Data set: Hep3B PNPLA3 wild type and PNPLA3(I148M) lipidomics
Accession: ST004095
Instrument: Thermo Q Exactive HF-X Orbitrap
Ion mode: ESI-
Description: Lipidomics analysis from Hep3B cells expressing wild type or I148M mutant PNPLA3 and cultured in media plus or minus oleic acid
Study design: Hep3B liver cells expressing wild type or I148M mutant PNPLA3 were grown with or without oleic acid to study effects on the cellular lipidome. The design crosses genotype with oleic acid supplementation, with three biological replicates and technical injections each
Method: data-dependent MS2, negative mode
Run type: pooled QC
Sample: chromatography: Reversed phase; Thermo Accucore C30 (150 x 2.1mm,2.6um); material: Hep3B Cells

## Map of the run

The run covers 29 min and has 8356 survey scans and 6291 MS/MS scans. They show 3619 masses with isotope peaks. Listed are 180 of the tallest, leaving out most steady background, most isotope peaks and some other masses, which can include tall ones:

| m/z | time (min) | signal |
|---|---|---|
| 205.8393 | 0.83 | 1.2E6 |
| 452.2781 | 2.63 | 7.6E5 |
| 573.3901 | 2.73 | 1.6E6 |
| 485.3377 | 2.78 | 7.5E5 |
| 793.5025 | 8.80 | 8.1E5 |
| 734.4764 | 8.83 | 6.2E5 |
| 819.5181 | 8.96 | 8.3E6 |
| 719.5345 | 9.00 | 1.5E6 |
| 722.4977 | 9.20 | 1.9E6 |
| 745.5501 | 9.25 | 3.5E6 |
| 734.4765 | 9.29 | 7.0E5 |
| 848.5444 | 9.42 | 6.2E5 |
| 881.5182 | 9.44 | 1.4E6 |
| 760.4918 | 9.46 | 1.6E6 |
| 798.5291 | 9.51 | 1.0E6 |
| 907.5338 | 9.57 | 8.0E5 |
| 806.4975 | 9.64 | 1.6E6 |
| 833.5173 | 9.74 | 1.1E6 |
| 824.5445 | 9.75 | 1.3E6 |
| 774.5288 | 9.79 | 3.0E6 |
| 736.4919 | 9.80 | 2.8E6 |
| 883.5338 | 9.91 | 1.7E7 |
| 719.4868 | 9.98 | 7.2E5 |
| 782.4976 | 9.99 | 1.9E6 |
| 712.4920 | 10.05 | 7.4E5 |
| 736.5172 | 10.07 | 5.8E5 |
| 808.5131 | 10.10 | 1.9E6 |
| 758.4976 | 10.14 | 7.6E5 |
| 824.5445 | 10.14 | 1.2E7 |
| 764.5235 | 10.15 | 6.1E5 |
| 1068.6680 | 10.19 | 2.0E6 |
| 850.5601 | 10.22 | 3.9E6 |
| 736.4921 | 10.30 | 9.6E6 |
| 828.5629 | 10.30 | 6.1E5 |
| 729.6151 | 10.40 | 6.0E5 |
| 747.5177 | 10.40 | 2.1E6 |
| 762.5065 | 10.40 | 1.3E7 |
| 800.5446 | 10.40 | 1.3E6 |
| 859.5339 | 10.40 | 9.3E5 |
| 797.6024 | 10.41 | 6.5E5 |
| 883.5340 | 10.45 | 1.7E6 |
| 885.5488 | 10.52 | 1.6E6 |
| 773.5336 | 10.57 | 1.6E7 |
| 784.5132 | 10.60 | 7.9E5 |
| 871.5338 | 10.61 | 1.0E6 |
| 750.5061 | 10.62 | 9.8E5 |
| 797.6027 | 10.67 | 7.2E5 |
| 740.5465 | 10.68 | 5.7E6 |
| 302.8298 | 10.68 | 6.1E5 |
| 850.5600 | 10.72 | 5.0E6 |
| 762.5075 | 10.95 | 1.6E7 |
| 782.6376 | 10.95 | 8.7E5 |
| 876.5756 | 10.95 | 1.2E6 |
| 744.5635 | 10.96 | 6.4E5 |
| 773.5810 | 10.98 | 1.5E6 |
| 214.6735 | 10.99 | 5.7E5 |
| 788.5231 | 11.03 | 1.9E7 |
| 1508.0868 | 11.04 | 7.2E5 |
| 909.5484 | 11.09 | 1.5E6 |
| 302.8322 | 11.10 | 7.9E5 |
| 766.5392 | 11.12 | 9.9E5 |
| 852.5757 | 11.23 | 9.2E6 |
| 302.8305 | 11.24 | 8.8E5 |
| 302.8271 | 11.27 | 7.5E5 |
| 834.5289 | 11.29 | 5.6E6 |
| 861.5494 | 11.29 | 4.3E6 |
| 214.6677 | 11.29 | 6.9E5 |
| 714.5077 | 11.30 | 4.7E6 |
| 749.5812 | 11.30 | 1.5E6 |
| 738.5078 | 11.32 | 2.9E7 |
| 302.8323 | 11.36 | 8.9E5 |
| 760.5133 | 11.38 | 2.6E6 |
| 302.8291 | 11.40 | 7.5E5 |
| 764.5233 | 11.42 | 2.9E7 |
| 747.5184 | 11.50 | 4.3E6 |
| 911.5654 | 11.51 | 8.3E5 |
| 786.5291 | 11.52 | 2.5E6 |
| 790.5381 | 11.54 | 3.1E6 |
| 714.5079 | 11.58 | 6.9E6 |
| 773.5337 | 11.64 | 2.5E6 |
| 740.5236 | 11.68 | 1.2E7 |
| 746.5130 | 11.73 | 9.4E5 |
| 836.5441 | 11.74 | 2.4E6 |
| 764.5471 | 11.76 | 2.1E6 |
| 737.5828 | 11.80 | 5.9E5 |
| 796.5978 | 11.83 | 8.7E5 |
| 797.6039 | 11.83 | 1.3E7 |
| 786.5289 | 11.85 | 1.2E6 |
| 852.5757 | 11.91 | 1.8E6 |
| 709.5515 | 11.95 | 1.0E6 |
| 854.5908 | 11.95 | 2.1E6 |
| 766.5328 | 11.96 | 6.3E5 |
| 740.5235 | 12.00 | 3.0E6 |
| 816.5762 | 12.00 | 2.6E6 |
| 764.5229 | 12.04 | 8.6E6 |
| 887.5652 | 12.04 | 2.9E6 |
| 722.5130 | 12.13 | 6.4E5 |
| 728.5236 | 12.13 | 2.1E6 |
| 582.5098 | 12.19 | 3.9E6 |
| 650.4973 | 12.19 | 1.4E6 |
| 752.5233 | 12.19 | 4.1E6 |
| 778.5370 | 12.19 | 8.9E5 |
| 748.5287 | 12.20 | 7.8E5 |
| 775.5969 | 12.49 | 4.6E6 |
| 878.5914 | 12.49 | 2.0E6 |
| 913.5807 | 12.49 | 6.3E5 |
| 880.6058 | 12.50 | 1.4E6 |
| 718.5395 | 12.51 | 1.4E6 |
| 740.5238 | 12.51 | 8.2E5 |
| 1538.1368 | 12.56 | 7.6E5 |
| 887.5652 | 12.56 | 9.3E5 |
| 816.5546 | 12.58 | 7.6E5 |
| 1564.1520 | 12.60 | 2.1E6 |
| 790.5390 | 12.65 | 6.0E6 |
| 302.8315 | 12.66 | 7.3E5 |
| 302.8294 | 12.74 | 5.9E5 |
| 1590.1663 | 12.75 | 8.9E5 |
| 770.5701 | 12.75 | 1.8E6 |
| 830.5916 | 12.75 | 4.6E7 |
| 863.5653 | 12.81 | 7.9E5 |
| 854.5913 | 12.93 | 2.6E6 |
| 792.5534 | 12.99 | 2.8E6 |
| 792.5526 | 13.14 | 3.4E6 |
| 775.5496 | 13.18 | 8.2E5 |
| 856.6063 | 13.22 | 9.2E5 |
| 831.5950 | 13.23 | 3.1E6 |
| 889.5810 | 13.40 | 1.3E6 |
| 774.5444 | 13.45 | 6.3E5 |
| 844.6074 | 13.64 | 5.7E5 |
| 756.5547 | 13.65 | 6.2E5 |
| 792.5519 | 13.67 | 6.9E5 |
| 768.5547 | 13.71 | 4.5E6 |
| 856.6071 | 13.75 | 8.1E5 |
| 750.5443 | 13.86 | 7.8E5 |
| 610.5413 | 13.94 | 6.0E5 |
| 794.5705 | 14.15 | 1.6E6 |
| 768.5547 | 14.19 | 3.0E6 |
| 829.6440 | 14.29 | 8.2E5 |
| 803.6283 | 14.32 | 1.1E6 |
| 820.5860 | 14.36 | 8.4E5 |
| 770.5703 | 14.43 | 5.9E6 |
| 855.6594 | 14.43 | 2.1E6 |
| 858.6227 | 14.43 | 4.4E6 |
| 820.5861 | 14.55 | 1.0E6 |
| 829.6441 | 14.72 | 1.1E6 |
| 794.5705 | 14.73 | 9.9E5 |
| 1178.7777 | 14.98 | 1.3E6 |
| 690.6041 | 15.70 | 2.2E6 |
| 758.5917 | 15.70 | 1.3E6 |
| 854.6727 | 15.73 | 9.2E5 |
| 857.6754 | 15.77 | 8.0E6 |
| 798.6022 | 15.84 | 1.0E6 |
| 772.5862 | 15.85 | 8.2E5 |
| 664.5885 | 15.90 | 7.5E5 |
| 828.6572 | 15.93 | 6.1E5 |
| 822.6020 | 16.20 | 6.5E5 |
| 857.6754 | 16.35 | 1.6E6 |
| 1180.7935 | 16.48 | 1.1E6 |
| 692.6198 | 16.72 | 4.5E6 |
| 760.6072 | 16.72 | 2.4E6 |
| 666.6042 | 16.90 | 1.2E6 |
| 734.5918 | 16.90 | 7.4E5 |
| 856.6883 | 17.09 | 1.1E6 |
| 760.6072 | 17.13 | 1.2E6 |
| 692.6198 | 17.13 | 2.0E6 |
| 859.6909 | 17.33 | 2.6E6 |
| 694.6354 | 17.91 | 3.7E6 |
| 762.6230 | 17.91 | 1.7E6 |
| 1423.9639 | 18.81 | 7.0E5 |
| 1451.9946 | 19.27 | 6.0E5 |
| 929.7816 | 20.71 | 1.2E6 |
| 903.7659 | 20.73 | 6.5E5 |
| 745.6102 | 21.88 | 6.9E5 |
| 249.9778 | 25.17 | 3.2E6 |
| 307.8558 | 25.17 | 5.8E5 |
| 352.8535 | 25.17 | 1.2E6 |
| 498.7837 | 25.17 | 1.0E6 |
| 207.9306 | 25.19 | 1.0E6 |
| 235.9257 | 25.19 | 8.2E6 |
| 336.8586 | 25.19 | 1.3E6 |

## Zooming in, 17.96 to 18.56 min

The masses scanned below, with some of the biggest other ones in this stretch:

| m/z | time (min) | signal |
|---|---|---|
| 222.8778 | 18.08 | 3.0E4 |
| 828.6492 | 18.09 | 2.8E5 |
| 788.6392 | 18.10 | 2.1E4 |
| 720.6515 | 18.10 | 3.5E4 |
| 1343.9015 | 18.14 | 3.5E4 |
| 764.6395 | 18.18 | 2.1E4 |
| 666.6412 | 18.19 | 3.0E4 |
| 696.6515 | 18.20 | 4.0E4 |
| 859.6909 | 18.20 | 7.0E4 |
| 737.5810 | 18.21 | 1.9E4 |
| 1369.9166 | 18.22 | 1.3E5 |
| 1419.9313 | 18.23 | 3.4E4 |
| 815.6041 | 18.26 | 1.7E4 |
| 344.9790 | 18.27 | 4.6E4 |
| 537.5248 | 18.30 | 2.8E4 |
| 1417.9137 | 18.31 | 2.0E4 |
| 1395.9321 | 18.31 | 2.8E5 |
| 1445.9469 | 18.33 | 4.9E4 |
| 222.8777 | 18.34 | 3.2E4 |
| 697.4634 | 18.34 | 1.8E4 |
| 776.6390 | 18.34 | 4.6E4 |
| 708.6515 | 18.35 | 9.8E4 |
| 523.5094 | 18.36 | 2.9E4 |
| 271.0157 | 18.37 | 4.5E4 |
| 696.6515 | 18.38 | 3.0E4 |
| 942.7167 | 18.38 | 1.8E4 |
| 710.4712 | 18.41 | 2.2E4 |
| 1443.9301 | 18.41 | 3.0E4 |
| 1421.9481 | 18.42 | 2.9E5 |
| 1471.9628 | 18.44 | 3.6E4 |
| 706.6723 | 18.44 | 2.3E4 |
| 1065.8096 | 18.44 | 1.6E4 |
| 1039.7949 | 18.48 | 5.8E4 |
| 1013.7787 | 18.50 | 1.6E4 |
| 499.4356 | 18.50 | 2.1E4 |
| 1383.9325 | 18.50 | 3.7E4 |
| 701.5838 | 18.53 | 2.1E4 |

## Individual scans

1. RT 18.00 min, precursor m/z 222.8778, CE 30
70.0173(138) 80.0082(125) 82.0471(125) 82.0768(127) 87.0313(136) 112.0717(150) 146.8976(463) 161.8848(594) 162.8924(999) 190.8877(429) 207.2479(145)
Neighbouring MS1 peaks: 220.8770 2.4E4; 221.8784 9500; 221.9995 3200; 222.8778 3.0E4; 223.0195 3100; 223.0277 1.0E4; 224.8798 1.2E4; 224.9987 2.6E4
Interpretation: Reads as inorganic or metal-containing ion. (p = 0.80)

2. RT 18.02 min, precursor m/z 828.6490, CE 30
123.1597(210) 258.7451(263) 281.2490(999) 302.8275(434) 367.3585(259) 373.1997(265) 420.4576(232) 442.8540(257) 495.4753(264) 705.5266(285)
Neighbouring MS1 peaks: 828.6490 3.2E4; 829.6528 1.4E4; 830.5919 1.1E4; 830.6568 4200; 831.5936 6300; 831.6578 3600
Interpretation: Likely formula C47H92NO8P ([M-H]-, ion C47H91NO8P-). (p = 0.82).
Fragment ions: 281.2490 C18H33O2-; 367.3585 C24H47O2-; 373.1997 C15H34O8P-; 420.4576 C29H58N-

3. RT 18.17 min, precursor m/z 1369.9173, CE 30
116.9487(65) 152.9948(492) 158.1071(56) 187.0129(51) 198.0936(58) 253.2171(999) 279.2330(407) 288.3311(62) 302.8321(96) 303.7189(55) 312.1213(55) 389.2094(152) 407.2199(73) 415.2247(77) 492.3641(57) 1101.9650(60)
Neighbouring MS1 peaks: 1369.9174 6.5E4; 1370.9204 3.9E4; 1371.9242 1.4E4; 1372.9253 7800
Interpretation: Ion formula probably C75H135O17P2-. (p = 0.82). Class: Glycerophospholipids.
Fragment ions: 152.9948 C3H6O5P-; 253.2171 C16H29O2-; 279.2330 C18H31O2-; 389.2094 C19H34O6P-; 407.2199 C19H36O7P-; 415.2247 C21H36O6P-

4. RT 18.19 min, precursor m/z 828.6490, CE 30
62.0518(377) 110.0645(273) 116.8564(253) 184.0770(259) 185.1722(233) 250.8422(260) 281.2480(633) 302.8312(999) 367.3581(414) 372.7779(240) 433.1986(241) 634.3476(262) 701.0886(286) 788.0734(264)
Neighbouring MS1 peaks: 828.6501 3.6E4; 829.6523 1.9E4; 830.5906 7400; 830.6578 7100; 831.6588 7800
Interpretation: Ion formula probably C47H91NO8P-. Much of the strong signal is not assigned to this ion.

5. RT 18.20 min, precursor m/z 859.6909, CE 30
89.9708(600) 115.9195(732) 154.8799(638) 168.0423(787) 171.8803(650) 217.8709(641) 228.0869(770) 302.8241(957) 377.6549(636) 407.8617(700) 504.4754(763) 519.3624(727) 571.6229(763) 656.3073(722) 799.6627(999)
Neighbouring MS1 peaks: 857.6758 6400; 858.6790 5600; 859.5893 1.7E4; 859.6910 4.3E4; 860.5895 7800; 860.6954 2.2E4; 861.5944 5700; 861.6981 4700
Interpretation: Ion formula probably C48H96N2O8P-. Much of the strong signal is not assigned to this ion.

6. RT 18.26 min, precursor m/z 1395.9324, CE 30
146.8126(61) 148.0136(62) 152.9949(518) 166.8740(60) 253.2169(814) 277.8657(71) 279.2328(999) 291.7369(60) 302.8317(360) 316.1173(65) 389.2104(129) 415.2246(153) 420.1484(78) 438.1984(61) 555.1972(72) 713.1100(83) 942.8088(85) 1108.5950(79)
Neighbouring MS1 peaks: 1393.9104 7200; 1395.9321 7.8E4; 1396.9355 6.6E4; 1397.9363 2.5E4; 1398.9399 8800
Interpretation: Likely formula C77H138O17P2 ([M-H]-, ion C77H137O17P2-). (p = 0.71).
Fragment ions: 152.9949 C3H6O5P-; 253.2169 C16H29O2-; 279.2328 C18H31O2-; 389.2104 C19H34O6P-; 415.2246 C21H36O6P-

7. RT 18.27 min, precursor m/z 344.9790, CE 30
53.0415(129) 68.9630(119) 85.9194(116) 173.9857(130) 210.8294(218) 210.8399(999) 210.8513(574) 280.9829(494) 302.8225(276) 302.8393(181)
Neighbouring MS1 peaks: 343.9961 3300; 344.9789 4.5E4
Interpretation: Reads as inorganic or metal-containing ion. (p = 0.65)

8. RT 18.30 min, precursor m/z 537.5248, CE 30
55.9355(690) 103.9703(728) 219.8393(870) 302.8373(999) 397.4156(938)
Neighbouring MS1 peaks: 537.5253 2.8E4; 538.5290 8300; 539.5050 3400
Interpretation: Reads as inorganic or metal-containing ion. (p = 0.65)

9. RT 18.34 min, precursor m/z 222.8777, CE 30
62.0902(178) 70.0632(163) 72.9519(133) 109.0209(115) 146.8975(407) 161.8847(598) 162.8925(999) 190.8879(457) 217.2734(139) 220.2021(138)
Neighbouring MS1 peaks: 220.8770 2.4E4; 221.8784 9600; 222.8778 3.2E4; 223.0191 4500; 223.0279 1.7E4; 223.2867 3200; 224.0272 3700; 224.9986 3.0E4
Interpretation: Reads as inorganic or metal-containing ion. (p = 0.80)

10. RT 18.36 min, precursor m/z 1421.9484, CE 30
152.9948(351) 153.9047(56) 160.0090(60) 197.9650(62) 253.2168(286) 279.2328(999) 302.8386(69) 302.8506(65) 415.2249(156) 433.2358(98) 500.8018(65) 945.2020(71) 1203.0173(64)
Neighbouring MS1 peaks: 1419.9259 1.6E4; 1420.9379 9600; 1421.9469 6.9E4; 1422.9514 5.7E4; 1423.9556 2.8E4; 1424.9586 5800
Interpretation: Ion formula probably C79H139O17P2-. (p = 0.80).
Fragment ions: 152.9948 C3H6O5P-; 253.2168 C16H29O2-; 279.2328 C18H31O2-; 415.2249 C21H36O6P-; 433.2358 C21H38O7P-

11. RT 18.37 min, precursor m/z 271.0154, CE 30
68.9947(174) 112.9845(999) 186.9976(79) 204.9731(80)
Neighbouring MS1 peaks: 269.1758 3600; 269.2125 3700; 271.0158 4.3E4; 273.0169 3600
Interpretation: Reads as inorganic or metal-containing ion. (p = 0.65)

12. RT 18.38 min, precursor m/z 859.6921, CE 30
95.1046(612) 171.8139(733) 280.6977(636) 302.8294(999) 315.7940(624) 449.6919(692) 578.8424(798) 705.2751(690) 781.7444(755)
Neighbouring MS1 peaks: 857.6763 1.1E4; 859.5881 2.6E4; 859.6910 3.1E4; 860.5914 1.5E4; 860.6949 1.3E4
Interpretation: Ion formula probably C48H96N2O8P-. A better scan would help confirm this. Much of the strong signal is not assigned to this ion.

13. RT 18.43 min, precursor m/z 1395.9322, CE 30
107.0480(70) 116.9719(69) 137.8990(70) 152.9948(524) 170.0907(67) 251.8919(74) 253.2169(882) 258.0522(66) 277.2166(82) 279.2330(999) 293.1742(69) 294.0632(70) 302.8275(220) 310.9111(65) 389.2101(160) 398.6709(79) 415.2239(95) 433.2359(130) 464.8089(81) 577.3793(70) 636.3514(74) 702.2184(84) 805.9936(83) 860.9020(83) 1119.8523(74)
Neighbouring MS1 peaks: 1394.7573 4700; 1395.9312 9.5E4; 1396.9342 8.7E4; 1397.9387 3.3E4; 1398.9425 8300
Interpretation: Ion formula probably C77H137O17P2-. (p = 0.79).
Fragment ions: 152.9948 C3H6O5P-; 253.2169 C16H29O2-; 277.2166 C18H29O2-; 279.2330 C18H31O2-; 389.2101 C19H34O6P-; 415.2239 C21H36O6P-; 433.2359 C21H38O7P-

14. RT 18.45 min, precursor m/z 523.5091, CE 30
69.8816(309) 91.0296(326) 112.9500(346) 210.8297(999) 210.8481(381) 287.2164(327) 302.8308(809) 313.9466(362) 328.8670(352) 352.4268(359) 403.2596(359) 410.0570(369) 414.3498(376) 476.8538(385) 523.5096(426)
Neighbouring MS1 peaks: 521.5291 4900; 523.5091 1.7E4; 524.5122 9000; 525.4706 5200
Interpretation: Reads as inorganic or metal-containing ion. (p = 0.65)

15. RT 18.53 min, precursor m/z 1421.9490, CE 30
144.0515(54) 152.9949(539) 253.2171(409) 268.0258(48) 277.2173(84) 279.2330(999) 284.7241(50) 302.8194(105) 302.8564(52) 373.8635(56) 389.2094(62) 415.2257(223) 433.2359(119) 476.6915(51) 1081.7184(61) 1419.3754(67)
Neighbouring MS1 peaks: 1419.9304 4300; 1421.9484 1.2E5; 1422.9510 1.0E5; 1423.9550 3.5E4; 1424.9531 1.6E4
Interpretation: Ion formula probably C79H139O17P2-. (p = 0.80).
Fragment ions: 152.9949 C3H6O5P-; 253.2171 C16H29O2-; 277.2173 C18H29O2-; 279.2330 C18H31O2-; 389.2094 C19H34O6P-; 415.2257 C21H36O6P-; 433.2359 C21H38O7P-

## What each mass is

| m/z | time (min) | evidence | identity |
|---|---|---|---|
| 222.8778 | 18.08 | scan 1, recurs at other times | probably an inorganic or metal-containing ion (perhaps background, or a peak's tail) |
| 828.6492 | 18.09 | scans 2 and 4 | probably C47H92NO8P [M-H]- |
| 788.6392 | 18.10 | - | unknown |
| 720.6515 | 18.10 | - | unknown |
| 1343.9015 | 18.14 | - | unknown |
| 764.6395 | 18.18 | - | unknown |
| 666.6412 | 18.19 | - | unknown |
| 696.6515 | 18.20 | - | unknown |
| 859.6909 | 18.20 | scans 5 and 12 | tentatively C48H96N2O8P- (the spectrum may be mixed) |
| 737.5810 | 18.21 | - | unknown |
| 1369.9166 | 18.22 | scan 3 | tentatively C75H135O17P2- |
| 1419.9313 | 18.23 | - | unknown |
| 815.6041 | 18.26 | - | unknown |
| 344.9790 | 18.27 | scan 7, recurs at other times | probably an inorganic or metal-containing ion (perhaps background, or a peak's tail) |
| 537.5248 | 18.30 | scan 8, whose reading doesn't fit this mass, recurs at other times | unknown (perhaps background, or a peak's tail) |
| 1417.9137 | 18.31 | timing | probably [M+Na-2H]- of the molecule that gives 1395.9321 (C77H138O17P2) |
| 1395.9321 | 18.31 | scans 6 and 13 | probably C77H138O17P2 [M-H]- |
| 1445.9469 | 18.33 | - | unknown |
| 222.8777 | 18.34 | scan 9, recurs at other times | probably an inorganic or metal-containing ion (perhaps background, or a peak's tail) |
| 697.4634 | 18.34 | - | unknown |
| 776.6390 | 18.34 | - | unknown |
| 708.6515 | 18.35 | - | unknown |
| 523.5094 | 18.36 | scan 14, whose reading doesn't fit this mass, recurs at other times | unknown (perhaps background, or a peak's tail) |
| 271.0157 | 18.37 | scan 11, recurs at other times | probably an inorganic or metal-containing ion (perhaps background, or a peak's tail) |
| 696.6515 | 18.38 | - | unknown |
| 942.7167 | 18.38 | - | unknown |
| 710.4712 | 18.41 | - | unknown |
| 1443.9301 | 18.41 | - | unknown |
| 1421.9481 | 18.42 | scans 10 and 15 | tentatively C79H139O17P2- |
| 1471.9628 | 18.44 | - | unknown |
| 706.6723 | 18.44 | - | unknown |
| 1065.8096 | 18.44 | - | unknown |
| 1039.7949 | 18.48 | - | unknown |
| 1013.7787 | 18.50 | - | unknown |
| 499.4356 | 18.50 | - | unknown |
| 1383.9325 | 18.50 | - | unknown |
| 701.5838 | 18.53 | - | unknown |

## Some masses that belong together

- At 18.31 min, 2 masses probably come from one molecule, C77H138O17P2: 1395.9321 [M-H]- and 1417.9137 [M+Na-2H]-.